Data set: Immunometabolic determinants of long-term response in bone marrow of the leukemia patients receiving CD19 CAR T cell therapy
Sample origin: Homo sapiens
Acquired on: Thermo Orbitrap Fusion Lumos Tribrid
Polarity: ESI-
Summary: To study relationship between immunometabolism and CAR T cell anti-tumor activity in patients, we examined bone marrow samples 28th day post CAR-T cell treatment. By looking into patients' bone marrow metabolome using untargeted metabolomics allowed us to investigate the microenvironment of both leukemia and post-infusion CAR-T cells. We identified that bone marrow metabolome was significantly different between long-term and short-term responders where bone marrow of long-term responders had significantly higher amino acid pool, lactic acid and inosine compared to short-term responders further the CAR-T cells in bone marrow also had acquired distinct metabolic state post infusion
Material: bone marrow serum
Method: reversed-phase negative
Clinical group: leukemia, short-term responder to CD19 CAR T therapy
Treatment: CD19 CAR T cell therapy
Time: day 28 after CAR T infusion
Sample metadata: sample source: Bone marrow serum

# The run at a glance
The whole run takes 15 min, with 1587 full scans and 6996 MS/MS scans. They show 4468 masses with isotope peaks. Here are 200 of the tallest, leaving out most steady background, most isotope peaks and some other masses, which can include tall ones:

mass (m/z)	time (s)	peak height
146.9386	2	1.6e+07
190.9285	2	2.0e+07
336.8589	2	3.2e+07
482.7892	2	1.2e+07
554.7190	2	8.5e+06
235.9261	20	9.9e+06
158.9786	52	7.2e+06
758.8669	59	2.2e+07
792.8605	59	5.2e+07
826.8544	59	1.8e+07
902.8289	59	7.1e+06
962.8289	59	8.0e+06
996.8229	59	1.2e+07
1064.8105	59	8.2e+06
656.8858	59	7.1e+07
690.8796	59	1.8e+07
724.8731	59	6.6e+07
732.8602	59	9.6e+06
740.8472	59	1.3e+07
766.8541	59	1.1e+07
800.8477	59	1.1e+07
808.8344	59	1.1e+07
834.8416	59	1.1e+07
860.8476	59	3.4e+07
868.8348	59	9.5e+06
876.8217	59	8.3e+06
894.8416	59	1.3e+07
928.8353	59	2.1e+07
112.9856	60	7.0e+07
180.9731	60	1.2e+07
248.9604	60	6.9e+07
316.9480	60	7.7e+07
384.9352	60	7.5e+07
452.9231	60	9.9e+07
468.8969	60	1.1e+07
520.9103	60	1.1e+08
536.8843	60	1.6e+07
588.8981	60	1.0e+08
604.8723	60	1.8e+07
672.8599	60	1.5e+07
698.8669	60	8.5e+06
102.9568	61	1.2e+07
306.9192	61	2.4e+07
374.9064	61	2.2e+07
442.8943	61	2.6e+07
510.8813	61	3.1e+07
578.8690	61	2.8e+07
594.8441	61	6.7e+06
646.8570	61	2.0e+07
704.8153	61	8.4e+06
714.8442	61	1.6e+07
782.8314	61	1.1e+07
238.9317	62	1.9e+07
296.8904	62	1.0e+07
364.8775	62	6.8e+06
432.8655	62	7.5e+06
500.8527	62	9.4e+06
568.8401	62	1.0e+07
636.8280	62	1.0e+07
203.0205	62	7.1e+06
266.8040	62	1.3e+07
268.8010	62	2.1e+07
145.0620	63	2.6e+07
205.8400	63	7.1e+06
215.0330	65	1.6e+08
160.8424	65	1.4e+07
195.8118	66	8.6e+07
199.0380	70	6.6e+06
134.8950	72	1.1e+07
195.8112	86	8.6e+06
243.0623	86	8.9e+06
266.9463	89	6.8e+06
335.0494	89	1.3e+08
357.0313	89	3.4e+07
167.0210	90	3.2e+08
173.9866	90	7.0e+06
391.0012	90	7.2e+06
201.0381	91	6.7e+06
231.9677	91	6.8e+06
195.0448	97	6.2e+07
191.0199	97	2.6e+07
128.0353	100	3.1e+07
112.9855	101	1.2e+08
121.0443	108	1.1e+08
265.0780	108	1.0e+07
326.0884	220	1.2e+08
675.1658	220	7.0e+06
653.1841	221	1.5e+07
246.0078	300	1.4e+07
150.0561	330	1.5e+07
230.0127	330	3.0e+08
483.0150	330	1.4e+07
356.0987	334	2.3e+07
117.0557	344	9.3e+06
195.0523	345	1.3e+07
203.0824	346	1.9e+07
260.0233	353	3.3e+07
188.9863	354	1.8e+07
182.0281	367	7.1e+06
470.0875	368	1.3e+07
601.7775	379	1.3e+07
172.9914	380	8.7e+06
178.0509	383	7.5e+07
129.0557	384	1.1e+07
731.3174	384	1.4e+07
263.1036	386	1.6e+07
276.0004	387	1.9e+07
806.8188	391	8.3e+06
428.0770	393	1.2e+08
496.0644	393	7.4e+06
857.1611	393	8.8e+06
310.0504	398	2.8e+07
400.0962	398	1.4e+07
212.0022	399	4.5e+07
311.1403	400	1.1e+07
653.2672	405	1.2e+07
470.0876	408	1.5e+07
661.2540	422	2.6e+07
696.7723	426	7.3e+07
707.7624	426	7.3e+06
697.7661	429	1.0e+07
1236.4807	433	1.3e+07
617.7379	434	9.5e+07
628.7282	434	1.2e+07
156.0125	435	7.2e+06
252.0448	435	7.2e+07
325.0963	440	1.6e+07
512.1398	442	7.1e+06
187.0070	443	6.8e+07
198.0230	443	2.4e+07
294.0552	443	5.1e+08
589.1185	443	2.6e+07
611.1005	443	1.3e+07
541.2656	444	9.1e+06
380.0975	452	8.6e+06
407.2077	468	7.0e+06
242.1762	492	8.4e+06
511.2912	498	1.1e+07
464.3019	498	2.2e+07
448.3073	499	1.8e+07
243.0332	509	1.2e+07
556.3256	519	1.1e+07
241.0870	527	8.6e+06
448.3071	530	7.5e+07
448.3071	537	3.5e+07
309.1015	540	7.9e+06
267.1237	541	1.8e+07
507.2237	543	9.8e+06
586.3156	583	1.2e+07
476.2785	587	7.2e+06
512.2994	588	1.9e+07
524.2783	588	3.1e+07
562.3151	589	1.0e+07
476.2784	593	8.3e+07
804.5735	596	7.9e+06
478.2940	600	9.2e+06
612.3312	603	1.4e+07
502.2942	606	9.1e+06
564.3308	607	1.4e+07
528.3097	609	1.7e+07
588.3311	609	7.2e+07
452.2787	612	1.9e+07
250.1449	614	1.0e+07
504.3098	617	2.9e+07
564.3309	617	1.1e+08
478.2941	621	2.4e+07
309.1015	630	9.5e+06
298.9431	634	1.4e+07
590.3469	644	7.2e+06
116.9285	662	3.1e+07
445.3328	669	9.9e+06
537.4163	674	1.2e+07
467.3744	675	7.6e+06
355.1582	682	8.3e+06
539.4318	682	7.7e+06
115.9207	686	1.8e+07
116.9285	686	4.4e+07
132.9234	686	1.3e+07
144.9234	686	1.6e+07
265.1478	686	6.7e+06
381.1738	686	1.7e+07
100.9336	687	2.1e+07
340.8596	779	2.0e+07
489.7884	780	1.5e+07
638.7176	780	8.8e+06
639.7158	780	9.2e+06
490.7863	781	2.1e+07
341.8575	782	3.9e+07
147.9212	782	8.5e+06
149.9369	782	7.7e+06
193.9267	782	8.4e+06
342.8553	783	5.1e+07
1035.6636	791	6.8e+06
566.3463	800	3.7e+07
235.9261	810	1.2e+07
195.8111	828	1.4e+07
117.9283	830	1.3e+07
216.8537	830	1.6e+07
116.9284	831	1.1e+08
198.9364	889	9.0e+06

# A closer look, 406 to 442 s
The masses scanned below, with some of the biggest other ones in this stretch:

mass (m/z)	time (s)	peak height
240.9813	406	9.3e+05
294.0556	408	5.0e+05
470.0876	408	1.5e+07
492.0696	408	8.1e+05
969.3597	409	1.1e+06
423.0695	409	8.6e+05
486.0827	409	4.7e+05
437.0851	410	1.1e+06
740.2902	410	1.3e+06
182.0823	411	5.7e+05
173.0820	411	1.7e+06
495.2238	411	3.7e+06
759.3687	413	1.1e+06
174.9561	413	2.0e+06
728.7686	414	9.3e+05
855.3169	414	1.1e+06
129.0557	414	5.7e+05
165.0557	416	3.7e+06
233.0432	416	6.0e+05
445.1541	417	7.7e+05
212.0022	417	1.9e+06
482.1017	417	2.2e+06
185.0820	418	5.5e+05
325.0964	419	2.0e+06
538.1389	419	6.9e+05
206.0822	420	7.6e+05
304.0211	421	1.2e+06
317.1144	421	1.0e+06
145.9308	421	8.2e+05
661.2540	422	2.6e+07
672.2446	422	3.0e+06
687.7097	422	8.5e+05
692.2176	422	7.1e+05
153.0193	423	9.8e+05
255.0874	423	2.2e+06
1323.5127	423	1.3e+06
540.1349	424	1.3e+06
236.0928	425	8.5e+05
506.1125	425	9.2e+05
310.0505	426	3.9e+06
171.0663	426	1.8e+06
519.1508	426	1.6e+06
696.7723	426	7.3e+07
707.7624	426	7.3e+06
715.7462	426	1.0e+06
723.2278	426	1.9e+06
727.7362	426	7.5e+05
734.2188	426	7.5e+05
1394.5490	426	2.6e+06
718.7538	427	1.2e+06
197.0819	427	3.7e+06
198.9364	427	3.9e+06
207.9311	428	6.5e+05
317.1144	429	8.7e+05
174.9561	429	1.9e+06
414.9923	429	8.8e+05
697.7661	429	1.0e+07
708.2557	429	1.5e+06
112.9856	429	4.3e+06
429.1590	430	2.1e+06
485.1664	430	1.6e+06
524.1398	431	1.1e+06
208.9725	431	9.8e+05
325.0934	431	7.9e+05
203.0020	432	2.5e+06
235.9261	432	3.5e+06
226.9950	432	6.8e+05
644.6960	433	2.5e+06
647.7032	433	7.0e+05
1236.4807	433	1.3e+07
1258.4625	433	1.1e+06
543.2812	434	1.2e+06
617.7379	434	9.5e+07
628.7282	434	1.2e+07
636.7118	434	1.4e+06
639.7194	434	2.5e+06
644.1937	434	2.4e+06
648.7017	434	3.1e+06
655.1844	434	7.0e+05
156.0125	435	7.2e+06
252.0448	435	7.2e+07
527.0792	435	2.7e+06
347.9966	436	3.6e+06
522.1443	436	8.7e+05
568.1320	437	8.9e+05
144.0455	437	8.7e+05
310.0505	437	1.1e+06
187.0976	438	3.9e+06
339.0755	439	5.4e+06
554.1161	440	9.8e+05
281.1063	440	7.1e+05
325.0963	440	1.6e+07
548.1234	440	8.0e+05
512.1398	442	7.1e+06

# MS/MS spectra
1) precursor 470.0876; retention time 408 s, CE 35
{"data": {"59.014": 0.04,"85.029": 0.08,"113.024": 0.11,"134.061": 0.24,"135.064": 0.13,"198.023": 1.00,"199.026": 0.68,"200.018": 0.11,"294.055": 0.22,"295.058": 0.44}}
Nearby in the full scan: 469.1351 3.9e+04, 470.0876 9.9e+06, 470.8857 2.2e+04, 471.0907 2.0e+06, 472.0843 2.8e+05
C18H20N3O10S-; most likely C18H21N3O10S as [M-H]-. No structure assigned. Confidence 0.96.
Candidates for C18H21N3O10S [M-H]-, with the chance of each:
  CC(=O)Nc1ccc(S(=O)(=O)N(c2cc(C)on2)C2OC(C(=O)O)C(O)C(O)C2O)cc1 (in silico) 12%
  something else 88%
Fragment ions:
  59.014: C2H3O2-
  85.029: C4H5O2-
  113.024: C5H5O3-
  134.061: C8H8NO-
  198.023: C8H8NO3S-
  200.018: C7H6NO6-
  294.055: C14H14O5S-•

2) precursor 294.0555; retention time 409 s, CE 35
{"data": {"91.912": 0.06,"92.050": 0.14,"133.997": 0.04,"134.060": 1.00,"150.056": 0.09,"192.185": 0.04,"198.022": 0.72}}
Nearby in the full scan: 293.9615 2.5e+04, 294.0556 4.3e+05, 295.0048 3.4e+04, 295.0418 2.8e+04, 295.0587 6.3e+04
Appears at about the same time as scan 1, which has this ion among its fragments, so it may be a piece broken off in the ion source. Going by this scan only: Ion formula C12H12N3O4S-; adduct and structure open. Confidence 1.00. Class: Benzene and substituted derivatives. Possibly formed in the source.
Fragment ions:
  92.050: C6H6N-
  134.060: C8H8NO- (C4H4N2O3S lost)
  150.056: C8H8NO2- (C4H4N2O2S lost)
  198.022: C8H8NO3S- (C4H4N2O lost)

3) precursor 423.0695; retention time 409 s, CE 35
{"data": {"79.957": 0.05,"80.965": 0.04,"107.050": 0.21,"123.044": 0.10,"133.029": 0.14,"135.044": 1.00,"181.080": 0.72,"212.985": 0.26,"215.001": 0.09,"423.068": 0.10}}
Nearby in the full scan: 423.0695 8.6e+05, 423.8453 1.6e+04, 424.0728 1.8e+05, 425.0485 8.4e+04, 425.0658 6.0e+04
C18H19N2O6S2-; most likely C18H20N2O6S2 as [M-H]-. No structure assigned. Confidence 0.86.
Candidates for C18H20N2O6S2 [M-H]-, with the chance of each:
  CNCCN1C(=O)C(O)C(c2ccc(OS(=O)(=O)O)cc2)Sc2ccccc21 (in silico) 8%
  CNCCN1C(=O)C(OS(=O)(=O)O)C(c2ccc(O)cc2)Sc2ccccc21 (in silico) 4%
  something else 88%
Fragment ions:
  80.965: HO3S-
  107.050: C7H7O-
  123.044: C7H7O2-
  133.029: C8H5O2-
  135.044: C8H7O2-
  181.080: C9H13N2S-
  212.985: C8H5O5S-
  215.001: C8H7O5S-
  423.068: C18H19N2O6S2- (precursor)

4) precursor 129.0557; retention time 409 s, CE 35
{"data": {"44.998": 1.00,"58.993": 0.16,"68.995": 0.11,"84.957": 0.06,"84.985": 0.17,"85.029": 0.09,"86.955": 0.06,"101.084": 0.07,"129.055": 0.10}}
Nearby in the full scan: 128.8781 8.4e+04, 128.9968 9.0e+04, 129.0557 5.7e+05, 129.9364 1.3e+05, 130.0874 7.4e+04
Ion formula C6H9O3-; adduct and structure open. Confidence 0.99.
Fragment ions:
  44.998: CHO2- (C5H8O lost)
  85.029: C4H5O2- (C2H4O lost)
  129.055: C6H9O3- (precursor)

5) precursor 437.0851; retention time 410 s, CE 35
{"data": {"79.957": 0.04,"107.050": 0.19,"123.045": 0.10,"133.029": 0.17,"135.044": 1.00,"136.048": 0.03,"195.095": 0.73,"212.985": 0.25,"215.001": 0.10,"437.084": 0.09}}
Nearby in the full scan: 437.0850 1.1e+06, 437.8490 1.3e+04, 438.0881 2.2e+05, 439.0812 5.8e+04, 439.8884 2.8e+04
C19H21N2O6S2-; most likely C19H22N2O6S2 as [M-H]-. No structure assigned. Confidence 0.85. Class: Benzothiazepines.
Fragment ions:
  107.050: C7H7O-
  123.045: C7H7O2-
  133.029: C8H5O2-
  135.044: C8H7O2-
  195.095: C10H15N2S-
  212.985: C8H5O5S-
  215.001: C8H7O5S-
  437.084: C19H21N2O6S2- (precursor)

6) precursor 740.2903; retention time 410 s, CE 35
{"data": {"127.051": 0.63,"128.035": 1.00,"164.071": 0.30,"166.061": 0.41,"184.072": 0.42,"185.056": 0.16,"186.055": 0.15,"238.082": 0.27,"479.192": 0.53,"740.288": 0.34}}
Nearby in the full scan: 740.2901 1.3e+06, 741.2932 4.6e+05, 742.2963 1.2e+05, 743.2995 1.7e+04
C34H42N7O12-; most likely C34H43N7O12 as [M-H]-. No structure assigned. Confidence 0.90.
Candidates for C34H43N7O12 [M-H]-, with the chance of each:
  NC(=O)CC(N)C(=O)NC(CCC(=O)O)C(=O)NC(CCC(=O)O)C(=O)NCC(=O)NC(Cc1ccccc1)C(=O)NC(Cc1ccccc1)C(=O)O 43%
  something else 57%
Fragment ions:
  127.051: C5H7N2O2-
  128.035: C5H6NO3-
  164.071: C9H10NO2-
  166.061: C7H8N3O2-
  184.072: C7H10N3O3-
  185.056: C7H9N2O4-
  186.055: C11H8NO2-
  238.082: C10H12N3O4-
  740.288: C34H42N7O12- (precursor)

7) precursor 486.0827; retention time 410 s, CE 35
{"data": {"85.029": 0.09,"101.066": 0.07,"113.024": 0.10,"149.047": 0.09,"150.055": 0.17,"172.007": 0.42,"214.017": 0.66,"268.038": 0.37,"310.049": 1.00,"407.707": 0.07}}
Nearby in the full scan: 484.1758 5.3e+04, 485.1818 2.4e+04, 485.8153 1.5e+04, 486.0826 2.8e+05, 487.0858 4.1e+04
Losses from the precursor: C6H8O6 to 310.049. Ranked ion formulas (unconfirmed): C18H20N3O11S- 0.65. The first would be C18H21N3O11S as [M-H]-. Assuming C18H20N3O11S-: peaks explained: 310.049 C12H12N3O5S-, 268.038 C10H10N3O4S-, 214.017 C8H8NO4S-, 172.007 C6H6NO3S-, 150.055 C8H8NO2-, 113.024 C5H5O3-, 85.029 C4H5O2-. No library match.

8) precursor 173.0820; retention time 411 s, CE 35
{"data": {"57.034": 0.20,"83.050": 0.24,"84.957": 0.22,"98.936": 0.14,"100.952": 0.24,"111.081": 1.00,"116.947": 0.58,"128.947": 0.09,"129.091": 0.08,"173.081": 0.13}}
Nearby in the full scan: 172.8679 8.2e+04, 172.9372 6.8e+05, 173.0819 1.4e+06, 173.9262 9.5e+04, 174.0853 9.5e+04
C8H13O4-; most likely C8H14O4 as [M-H]-. No structure assigned. Confidence 0.98. Class: Fatty Acyls.
Candidates for C8H14O4 [M-H]-, with the chance of each:
  Suberic acid, O=C(O)CCCCCCC(=O)O 46%
  something else 54%
Fragment ions:
  57.034: C3H5O- (C5H8O3 lost)
  83.050: C5H7O- (C3H6O3 lost)
  111.081: C7H11O- (CH2O3 lost)
  129.091: C7H13O2- (CO2 lost)
  173.081: C8H13O4- (precursor)

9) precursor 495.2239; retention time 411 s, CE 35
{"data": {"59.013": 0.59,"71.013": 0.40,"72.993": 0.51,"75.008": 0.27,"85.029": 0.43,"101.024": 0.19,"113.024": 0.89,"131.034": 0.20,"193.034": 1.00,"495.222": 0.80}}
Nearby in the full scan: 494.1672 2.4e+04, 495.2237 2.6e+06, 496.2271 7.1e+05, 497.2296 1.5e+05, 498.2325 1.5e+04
C25H35O10-; most likely C25H36O10 as [M-H]-. No structure assigned. Confidence 0.99.
Fragment ions:
  59.013: C2H3O2-
  71.013: C3H3O2-
  72.993: C2HO3-
  75.008: C2H3O3-
  85.029: C4H5O2-
  101.024: C4H5O3-
  113.024: C5H5O3-
  131.034: C5H7O4-
  193.034: C6H9O7-
  495.222: C25H35O10- (precursor)

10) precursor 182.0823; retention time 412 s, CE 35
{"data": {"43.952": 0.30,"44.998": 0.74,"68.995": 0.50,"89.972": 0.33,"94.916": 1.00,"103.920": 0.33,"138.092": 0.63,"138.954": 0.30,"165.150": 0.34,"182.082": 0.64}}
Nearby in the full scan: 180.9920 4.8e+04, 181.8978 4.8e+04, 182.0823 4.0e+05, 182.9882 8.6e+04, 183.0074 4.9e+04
Ion formula probably C9H12NO3-. This ion alone may not settle the call. Much of the strong signal is not assigned to this ion.

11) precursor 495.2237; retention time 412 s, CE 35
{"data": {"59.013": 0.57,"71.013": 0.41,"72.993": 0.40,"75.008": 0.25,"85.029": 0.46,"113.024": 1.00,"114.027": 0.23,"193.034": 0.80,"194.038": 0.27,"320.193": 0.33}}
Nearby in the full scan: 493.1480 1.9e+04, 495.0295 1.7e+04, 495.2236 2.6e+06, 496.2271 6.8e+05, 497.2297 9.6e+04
C25H35O10-; most likely C25H36O10 as [M-H]-. No structure assigned. Confidence 0.96.
Fragment ions:
  59.013: C2H3O2-
  71.013: C3H3O2-
  72.993: C2HO3-
  75.008: C2H3O3-
  85.029: C4H5O2-
  113.024: C5H5O3-
  193.034: C6H9O7-

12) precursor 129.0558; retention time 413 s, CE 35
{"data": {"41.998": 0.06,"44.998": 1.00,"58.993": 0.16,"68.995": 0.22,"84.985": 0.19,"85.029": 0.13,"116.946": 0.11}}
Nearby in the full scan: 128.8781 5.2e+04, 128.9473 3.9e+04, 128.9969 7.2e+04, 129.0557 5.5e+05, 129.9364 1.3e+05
Ion formula C6H9O3-; adduct and structure open. Confidence 0.99.
Fragment ions:
  44.998: CHO2- (C5H8O lost)
  85.029: C4H5O2- (C2H4O lost)

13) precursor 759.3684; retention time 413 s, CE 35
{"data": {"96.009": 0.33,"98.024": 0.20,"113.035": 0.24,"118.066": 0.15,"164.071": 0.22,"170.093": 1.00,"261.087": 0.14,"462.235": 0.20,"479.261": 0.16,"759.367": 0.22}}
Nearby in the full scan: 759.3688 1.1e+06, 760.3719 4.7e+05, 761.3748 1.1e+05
C35H51N8O11-; most likely C35H52N8O11 as [M-H]-. No structure assigned. Confidence 0.92. Class: Carboxylic acids and derivatives.
Fragment ions:
  96.009: C4H2NO2-
  98.024: C4H4NO2-
  113.035: C4H5N2O2-
  118.066: C8H8N-
  164.071: C9H10NO2-
  170.093: C7H12N3O2-
  261.087: C13H13N2O4-
  759.367: C35H51N8O11- (precursor)

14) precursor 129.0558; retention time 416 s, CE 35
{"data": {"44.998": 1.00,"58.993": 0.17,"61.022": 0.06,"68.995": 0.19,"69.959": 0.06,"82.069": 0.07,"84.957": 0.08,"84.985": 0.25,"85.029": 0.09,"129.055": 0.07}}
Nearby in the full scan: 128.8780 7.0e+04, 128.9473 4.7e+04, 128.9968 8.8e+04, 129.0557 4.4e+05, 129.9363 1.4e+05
Ion formula C6H9O3-; adduct and structure open. Confidence 0.99.
Fragment ions:
  44.998: CHO2- (C5H8O lost)
  85.029: C4H5O2- (C2H4O lost)
  129.055: C6H9O3- (precursor)

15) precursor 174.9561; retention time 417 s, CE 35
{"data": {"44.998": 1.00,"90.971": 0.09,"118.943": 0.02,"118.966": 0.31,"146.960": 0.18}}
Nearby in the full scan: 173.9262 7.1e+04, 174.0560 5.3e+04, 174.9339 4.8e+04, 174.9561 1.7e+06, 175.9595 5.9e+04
Ion formula CH3O8S-; adduct and structure open. Possibly formed in the source. Confidence 0.98.
Fragment ions:
  44.998: CHO2- (H2O6S lost)

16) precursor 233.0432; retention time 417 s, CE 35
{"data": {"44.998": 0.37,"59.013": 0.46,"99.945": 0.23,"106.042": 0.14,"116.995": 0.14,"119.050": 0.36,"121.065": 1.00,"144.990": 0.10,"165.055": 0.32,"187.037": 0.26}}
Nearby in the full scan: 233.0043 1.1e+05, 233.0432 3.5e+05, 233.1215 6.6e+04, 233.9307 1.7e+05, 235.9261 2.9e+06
Ion formula C10H10NaO5-; adduct and structure open. This ion alone may not settle the call. Confidence 0.98.
Fragment ions:
  44.998: CHO2- (C9H9NaO3 lost)
  59.013: C2H3O2- (C8H7NaO3 lost)
  106.042: C7H6O-•
  119.050: C8H7O- (C2H3NaO4 lost)
  121.065: C8H9O- (C2HNaO4 lost)
  165.055: C9H9O3- (CHNaO2 lost)
  187.037: C9H8NaO3- (CH2O2 lost)

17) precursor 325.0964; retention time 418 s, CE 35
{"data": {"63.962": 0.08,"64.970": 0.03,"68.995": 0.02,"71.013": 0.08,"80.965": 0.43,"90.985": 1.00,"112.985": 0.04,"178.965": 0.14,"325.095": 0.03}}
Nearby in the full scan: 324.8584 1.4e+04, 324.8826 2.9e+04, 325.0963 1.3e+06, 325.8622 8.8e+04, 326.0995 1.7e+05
C12H21O8S-; most likely C12H22O8S as [M-H]-. No structure assigned. Confidence 0.99.
Fragment ions:
  71.013: C3H3O2-
  80.965: HO3S-
  90.985: C2H3O2S-
  178.965: C4H3O6S- (C8H18O2 lost)
  325.095: C12H21O8S- (precursor)

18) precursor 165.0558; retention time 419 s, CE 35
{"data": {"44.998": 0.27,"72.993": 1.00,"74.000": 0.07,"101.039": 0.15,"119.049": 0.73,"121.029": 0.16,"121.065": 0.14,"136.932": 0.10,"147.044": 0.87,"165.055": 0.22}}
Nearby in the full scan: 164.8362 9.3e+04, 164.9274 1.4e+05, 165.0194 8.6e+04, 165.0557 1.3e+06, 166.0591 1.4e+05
C9H10O3, seen as [M-H]-. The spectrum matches 3-phenyllactic acid, O=C(O)C(O)Cc1ccccc1 (MSI level 2).
Fragment ions:
  44.998: CHO2- (C8H8O lost)
  72.993: C2HO3- (C7H8 lost)
  101.039: C8H5- (CH2O2 + H2O lost)
  119.049: C8H7O- (CH2O2 lost)
  147.044: C9H7O2- (H2O lost)
  165.055: C9H9O3- (precursor)

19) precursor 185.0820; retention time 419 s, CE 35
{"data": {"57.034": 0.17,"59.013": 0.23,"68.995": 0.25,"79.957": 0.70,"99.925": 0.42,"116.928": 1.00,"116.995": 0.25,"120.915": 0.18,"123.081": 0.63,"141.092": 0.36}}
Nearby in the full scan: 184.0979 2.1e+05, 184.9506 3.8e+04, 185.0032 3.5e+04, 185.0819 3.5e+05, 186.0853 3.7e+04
C9H13O4-; most likely C9H14O4 as [M-H]-. No structure assigned. Much of the strong signal is not assigned to this ion.

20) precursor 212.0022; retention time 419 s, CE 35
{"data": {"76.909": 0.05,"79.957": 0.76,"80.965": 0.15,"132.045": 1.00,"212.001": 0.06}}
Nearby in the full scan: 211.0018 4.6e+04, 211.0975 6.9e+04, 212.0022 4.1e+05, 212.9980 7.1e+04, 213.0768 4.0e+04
C8H6NO4S-; most likely C8H7NO4S as [M-H]-. No structure assigned. Confidence 1.00. Class: Organic sulfuric acids and derivatives.
Fragment ions:
  80.965: HO3S- (C8H5NO lost)
  132.045: C8H6NO- (SO3 lost)
  212.001: C8H6NO4S- (precursor)

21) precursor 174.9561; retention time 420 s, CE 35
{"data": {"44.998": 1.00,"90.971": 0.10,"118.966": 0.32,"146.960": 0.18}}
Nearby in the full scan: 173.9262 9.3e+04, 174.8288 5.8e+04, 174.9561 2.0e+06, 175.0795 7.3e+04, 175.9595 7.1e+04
Ion formula CH3O8S-; adduct and structure open. Possibly formed in the source. Confidence 0.98.
Fragment ions:
  44.998: CHO2- (H2O6S lost)

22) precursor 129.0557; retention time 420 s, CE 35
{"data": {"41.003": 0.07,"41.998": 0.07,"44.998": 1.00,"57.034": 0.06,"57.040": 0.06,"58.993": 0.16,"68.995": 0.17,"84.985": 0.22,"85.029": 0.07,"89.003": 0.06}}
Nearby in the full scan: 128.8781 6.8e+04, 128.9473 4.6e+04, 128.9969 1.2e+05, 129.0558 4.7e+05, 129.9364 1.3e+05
Ion formula C6H9O3-; adduct and structure open. Confidence 0.99.
Fragment ions:
  41.003: C2HO- (C4H8O2 lost)
  44.998: CHO2- (C5H8O lost)
  57.034: C3H5O- (C3H4O2 lost)
  85.029: C4H5O2- (C2H4O lost)

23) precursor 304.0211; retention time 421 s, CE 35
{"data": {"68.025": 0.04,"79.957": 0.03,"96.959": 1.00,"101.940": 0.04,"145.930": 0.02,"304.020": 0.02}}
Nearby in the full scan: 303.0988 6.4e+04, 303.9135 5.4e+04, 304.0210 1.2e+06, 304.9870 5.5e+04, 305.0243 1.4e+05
Ranked ion formulas (unconfirmed): C10H8F2N3O4S- 0.43. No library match.

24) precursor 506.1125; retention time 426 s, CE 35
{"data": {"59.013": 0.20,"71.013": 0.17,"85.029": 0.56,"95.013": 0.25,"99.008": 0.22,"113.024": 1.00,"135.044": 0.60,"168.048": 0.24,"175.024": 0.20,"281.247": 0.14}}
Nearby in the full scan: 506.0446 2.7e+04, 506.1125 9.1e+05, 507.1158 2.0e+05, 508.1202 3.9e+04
Ranked ion formulas (unconfirmed): C23H24NO10S- 0.82. The first would be C23H25NO10S as [M-H]-. Assuming C23H24NO10S-: fragments: 175.024 C6H7O6-, 168.048 C8H10NOS-, 135.044 C8H7O2-, 113.024 C5H5O3-, 99.008 C4H3O3-, 95.013 C5H3O2-, 85.029 C4H5O2-, 71.013 C3H3O2-, 59.013 C2H3O2-. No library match.

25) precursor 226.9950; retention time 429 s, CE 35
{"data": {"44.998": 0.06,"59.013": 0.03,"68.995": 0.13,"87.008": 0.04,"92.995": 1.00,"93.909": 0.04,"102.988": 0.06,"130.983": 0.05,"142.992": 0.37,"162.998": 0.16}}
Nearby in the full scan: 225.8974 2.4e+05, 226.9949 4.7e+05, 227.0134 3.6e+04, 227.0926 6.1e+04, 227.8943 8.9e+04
Ion formula C5H2F7O2-; adduct and structure open. Confidence 0.99.
Fragment ions:
  44.998: CHO2- (C4HF7 lost)
  68.995: CF3- (C4H2F4O2 lost)
  92.995: C3F3- (C2H2F4O2 lost)
  142.992: C4F5- (CH2F2O2 lost)
  162.998: C4HF6- (CHFO2 lost)

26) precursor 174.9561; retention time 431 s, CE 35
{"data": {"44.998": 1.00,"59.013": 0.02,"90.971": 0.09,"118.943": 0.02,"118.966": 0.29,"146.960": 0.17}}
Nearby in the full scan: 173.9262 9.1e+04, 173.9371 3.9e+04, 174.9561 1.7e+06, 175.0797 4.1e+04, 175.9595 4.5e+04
Likely inorganic or metal-containing ion. Confidence 0.80.

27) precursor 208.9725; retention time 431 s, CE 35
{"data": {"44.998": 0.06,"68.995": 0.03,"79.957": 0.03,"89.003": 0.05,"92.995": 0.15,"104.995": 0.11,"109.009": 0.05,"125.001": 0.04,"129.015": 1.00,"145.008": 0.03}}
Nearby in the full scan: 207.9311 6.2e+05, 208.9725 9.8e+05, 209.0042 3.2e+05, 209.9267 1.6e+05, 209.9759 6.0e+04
C6H3F2O4S-; most likely C6H4F2O4S as [M-H]-. No structure assigned. Confidence 0.98. Class: Organic sulfuric acids and derivatives.
Candidates for C6H4F2O4S [M-H]-, with the chance of each:
  (2,6-difluorophenyl) hydrogen sulfate, O=S(=O)(O)Oc1c(F)cccc1F 11%
  (2,4-difluorophenyl) hydrogen sulfate, O=S(=O)(O)Oc1ccc(F)cc1F 7%
  something else 82%
Fragment ions:
  44.998: CHO2- (C5H2F2O2S lost)
  129.015: C6H3F2O- (SO3 lost)

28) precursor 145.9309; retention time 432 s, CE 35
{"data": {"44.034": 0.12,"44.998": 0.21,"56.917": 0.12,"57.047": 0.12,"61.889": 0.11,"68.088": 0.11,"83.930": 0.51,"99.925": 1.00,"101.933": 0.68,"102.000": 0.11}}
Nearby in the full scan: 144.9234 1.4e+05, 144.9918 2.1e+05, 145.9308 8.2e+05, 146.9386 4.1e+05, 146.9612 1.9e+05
Likely inorganic or metal-containing ion. Confidence 0.80.

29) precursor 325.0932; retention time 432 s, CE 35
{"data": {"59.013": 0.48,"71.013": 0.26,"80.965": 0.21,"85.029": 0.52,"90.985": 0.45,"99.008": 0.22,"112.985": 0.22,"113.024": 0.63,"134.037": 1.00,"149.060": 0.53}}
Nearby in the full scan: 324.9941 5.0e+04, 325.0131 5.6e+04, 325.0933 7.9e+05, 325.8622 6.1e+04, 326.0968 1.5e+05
C15H17O8-; most likely C15H18O8 as [M-H]-. No structure assigned. Confidence 0.95.
Candidates for C15H18O8 [M-H]-, with the chance of each:
  4-vinylguaiacol glucuronide, C=Cc1ccc(OC2OC(C(=O)O)C(O)C(O)C2O)c(OC)c1 17%
  something else 83%
Fragment ions:
  59.013: C2H3O2-
  71.013: C3H3O2-
  85.029: C4H5O2-
  99.008: C4H3O3-
  113.024: C5H5O3-
  134.037: C8H6O2-•
  149.060: C9H9O2- (C6H8O6 lost)

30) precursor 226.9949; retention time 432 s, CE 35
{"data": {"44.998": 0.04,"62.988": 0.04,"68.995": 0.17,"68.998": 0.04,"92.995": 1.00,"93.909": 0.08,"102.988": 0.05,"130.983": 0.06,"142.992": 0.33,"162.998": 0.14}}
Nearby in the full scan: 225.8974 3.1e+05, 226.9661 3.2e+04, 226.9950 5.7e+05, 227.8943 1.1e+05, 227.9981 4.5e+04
Ion formula C5H2F7O2-; adduct and structure open. Confidence 0.99.
Fragment ions:
  68.995: CF3- (C4H2F4O2 lost)
  92.995: C3F3- (C2H2F4O2 lost)
  142.992: C4F5- (CH2F2O2 lost)
  162.998: C4HF6- (CHFO2 lost)

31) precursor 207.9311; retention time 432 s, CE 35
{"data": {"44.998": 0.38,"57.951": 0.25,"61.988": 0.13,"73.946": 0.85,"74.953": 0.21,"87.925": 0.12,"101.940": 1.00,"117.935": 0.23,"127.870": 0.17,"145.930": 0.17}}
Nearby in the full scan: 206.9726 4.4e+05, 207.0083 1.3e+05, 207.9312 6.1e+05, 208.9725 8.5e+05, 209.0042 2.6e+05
Likely inorganic or metal-containing ion. Confidence 0.80.

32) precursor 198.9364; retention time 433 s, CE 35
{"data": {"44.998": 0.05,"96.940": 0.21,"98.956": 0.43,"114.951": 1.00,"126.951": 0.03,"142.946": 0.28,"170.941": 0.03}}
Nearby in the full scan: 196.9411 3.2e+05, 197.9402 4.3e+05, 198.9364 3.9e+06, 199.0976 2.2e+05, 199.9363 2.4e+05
Likely inorganic or metal-containing ion. Confidence 0.80.

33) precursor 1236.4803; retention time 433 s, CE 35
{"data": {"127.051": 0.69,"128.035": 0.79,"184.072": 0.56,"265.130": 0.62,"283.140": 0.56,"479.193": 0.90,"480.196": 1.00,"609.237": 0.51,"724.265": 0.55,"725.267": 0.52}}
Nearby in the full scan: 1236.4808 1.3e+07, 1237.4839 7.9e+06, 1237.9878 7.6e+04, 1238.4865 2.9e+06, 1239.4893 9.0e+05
Formula: undetermined. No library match.

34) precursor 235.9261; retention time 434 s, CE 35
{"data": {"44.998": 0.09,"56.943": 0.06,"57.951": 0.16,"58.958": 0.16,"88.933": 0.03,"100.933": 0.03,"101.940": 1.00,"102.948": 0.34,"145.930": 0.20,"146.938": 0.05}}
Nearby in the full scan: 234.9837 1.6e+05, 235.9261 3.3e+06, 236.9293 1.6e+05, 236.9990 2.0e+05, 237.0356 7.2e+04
Likely inorganic or metal-containing ion. Confidence 0.80.

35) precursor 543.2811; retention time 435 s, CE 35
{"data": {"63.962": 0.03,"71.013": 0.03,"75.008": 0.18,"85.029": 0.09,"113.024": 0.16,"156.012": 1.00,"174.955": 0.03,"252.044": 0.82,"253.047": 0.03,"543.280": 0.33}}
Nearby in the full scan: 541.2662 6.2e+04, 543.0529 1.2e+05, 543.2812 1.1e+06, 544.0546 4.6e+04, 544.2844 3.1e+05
Ion formula probably C27H43O11-. A better scan would help confirm this.

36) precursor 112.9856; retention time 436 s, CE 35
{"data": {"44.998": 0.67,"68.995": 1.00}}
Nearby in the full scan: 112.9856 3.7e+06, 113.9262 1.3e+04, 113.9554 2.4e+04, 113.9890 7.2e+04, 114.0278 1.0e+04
[M-H]- of C2HF3O2, probably Trifluoroacetic acid, O=C(O)C(F)(F)F. Confidence 0.81. Class: Carboxylic acids and derivatives.
Candidates for C2HF3O2 [M-H]-, with the chance of each:
  Trifluoroacetic acid, O=C(O)C(F)(F)F 81%
  something else 19%
Fragment ions:
  68.995: CF3- (CO2 lost)

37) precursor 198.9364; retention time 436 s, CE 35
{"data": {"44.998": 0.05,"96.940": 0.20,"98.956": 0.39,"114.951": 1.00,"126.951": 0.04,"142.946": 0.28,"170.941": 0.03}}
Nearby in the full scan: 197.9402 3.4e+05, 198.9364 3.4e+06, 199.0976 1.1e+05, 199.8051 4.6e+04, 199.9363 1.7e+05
Likely inorganic or metal-containing ion. Confidence 0.80.

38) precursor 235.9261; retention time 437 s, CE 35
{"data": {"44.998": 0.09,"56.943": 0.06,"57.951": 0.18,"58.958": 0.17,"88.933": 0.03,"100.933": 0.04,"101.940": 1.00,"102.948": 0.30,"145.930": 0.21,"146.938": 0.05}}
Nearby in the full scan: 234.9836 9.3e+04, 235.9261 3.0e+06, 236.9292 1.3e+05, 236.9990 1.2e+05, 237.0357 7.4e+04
Likely inorganic or metal-containing ion. Confidence 0.80.

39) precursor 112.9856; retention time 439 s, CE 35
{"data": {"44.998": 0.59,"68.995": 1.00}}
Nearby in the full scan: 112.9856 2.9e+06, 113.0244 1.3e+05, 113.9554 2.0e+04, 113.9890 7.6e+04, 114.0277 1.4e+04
[M-H]- of C2HF3O2, probably Trifluoroacetic acid, O=C(O)C(F)(F)F. Confidence 0.81. Class: Carboxylic acids and derivatives.
Candidates for C2HF3O2 [M-H]-, with the chance of each:
  Trifluoroacetic acid, O=C(O)C(F)(F)F 81%
  something else 19%
Fragment ions:
  68.995: CF3- (CO2 lost)

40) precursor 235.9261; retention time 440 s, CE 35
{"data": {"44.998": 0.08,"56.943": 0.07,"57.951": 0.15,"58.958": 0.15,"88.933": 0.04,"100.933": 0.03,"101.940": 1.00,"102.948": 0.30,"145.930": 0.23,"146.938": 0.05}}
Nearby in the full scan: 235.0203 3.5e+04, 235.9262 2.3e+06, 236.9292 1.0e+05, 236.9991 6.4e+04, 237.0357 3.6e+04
Likely inorganic or metal-containing ion. Confidence 0.80.

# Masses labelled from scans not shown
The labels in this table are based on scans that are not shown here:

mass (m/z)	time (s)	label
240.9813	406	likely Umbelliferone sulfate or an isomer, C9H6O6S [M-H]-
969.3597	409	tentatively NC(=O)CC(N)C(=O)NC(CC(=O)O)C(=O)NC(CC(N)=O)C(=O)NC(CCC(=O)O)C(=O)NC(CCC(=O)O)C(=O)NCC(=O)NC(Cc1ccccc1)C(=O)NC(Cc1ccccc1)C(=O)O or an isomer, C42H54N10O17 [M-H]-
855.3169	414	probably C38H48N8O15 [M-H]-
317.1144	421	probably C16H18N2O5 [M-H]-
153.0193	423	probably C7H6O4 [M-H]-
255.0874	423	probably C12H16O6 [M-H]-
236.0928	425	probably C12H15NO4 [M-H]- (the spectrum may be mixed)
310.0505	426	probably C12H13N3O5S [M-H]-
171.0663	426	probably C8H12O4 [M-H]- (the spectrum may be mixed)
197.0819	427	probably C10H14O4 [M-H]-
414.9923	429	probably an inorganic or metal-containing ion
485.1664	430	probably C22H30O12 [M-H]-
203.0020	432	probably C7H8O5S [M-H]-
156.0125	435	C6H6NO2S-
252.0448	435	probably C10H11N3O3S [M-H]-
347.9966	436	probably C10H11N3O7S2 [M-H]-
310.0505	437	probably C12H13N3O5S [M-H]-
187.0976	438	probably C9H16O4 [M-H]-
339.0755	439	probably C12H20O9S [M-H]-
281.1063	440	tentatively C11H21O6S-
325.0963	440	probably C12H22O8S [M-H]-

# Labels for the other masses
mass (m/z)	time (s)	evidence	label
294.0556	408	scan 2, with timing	C12H12N3O4S-, probably an in-source fragment of the molecule that gives 470.0876 (C18H21N3O10S)
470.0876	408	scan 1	probably C18H21N3O10S [M-H]-
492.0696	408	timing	probably [M+Na-2H]- of the molecule that gives 470.0876 (C18H21N3O10S)
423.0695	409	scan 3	probably C18H20N2O6S2 [M-H]-
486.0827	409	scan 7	no label
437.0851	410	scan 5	probably C19H22N2O6S2 [M-H]-
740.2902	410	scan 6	probably C34H43N7O12 [M-H]-
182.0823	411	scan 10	tentatively C9H12NO3- (the spectrum may be mixed)
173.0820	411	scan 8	probably C8H14O4 [M-H]-
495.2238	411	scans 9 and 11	probably C25H36O10 [M-H]-
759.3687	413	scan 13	probably C35H52N8O11 [M-H]-
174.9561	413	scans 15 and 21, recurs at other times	probably CH3O8S- (perhaps background, or a peak's tail)
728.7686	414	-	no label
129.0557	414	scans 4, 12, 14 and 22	C6H9O3-
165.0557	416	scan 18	putatively 3-phenyllactic acid, C9H10O3 [M-H]-
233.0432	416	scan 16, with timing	probably [M-H+HCOONa]- of the molecule that gives 165.0557 (putatively 3-phenyllactic acid)
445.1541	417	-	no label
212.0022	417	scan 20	probably C8H7NO4S [M-H]-
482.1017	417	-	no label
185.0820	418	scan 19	probably C9H14O4 [M-H]- (the spectrum may be mixed)
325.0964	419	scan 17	probably C12H22O8S [M-H]-
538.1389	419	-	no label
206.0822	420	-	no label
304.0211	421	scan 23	no label
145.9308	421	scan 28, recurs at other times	probably an inorganic or metal-containing ion (perhaps background, or a peak's tail)
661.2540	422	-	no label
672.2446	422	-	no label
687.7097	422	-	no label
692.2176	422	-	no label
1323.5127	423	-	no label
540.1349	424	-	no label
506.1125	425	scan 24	no label
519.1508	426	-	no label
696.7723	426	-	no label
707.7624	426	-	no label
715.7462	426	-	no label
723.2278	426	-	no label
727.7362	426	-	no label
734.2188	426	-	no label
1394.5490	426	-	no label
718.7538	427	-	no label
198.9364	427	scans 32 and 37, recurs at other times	probably an inorganic or metal-containing ion (perhaps background, or a peak's tail)
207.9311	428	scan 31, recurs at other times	probably an inorganic or metal-containing ion (perhaps background, or a peak's tail)
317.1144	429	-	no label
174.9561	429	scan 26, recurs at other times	probably an inorganic or metal-containing ion (perhaps background, or a peak's tail)
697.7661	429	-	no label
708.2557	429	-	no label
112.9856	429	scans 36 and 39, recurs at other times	likely Trifluoroacetic acid, C2HF3O2 [M-H]-, usually a lab contaminant (perhaps background, or a peak's tail)
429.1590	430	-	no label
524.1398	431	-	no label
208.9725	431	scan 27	probably C6H4F2O4S [M-H]-
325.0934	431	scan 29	probably C15H18O8 [M-H]-
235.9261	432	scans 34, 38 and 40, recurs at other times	probably an inorganic or metal-containing ion (perhaps background, or a peak's tail)
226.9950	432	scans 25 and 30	C5H2F7O2-
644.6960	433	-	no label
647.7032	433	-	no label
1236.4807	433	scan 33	no label
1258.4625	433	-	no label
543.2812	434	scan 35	tentatively C27H43O11-
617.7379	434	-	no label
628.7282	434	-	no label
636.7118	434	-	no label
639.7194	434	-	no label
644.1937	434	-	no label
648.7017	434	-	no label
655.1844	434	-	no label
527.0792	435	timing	probably [2M+Na-2H]- of the molecule that gives 252.0448 (C10H11N3O3S)
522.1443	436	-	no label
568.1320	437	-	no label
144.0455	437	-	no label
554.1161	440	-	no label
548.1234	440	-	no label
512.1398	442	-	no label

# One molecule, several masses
- At 408 s, 3 masses probably come from one molecule, C18H21N3O10S: 470.0876 [M-H]-, 492.0696 [M+Na-2H]- and 294.0556 fragment.
- At 416 s, 2 masses probably come from one molecule, putatively 3-phenyllactic acid (C9H10O3): 165.0557 [M-H]- and 233.0432 [M-H+HCOONa]-.
- At 435 s, 2 masses probably come from one molecule, C10H11N3O3S: 252.0448 [M-H]- and 527.0792 [2M+Na-2H]-.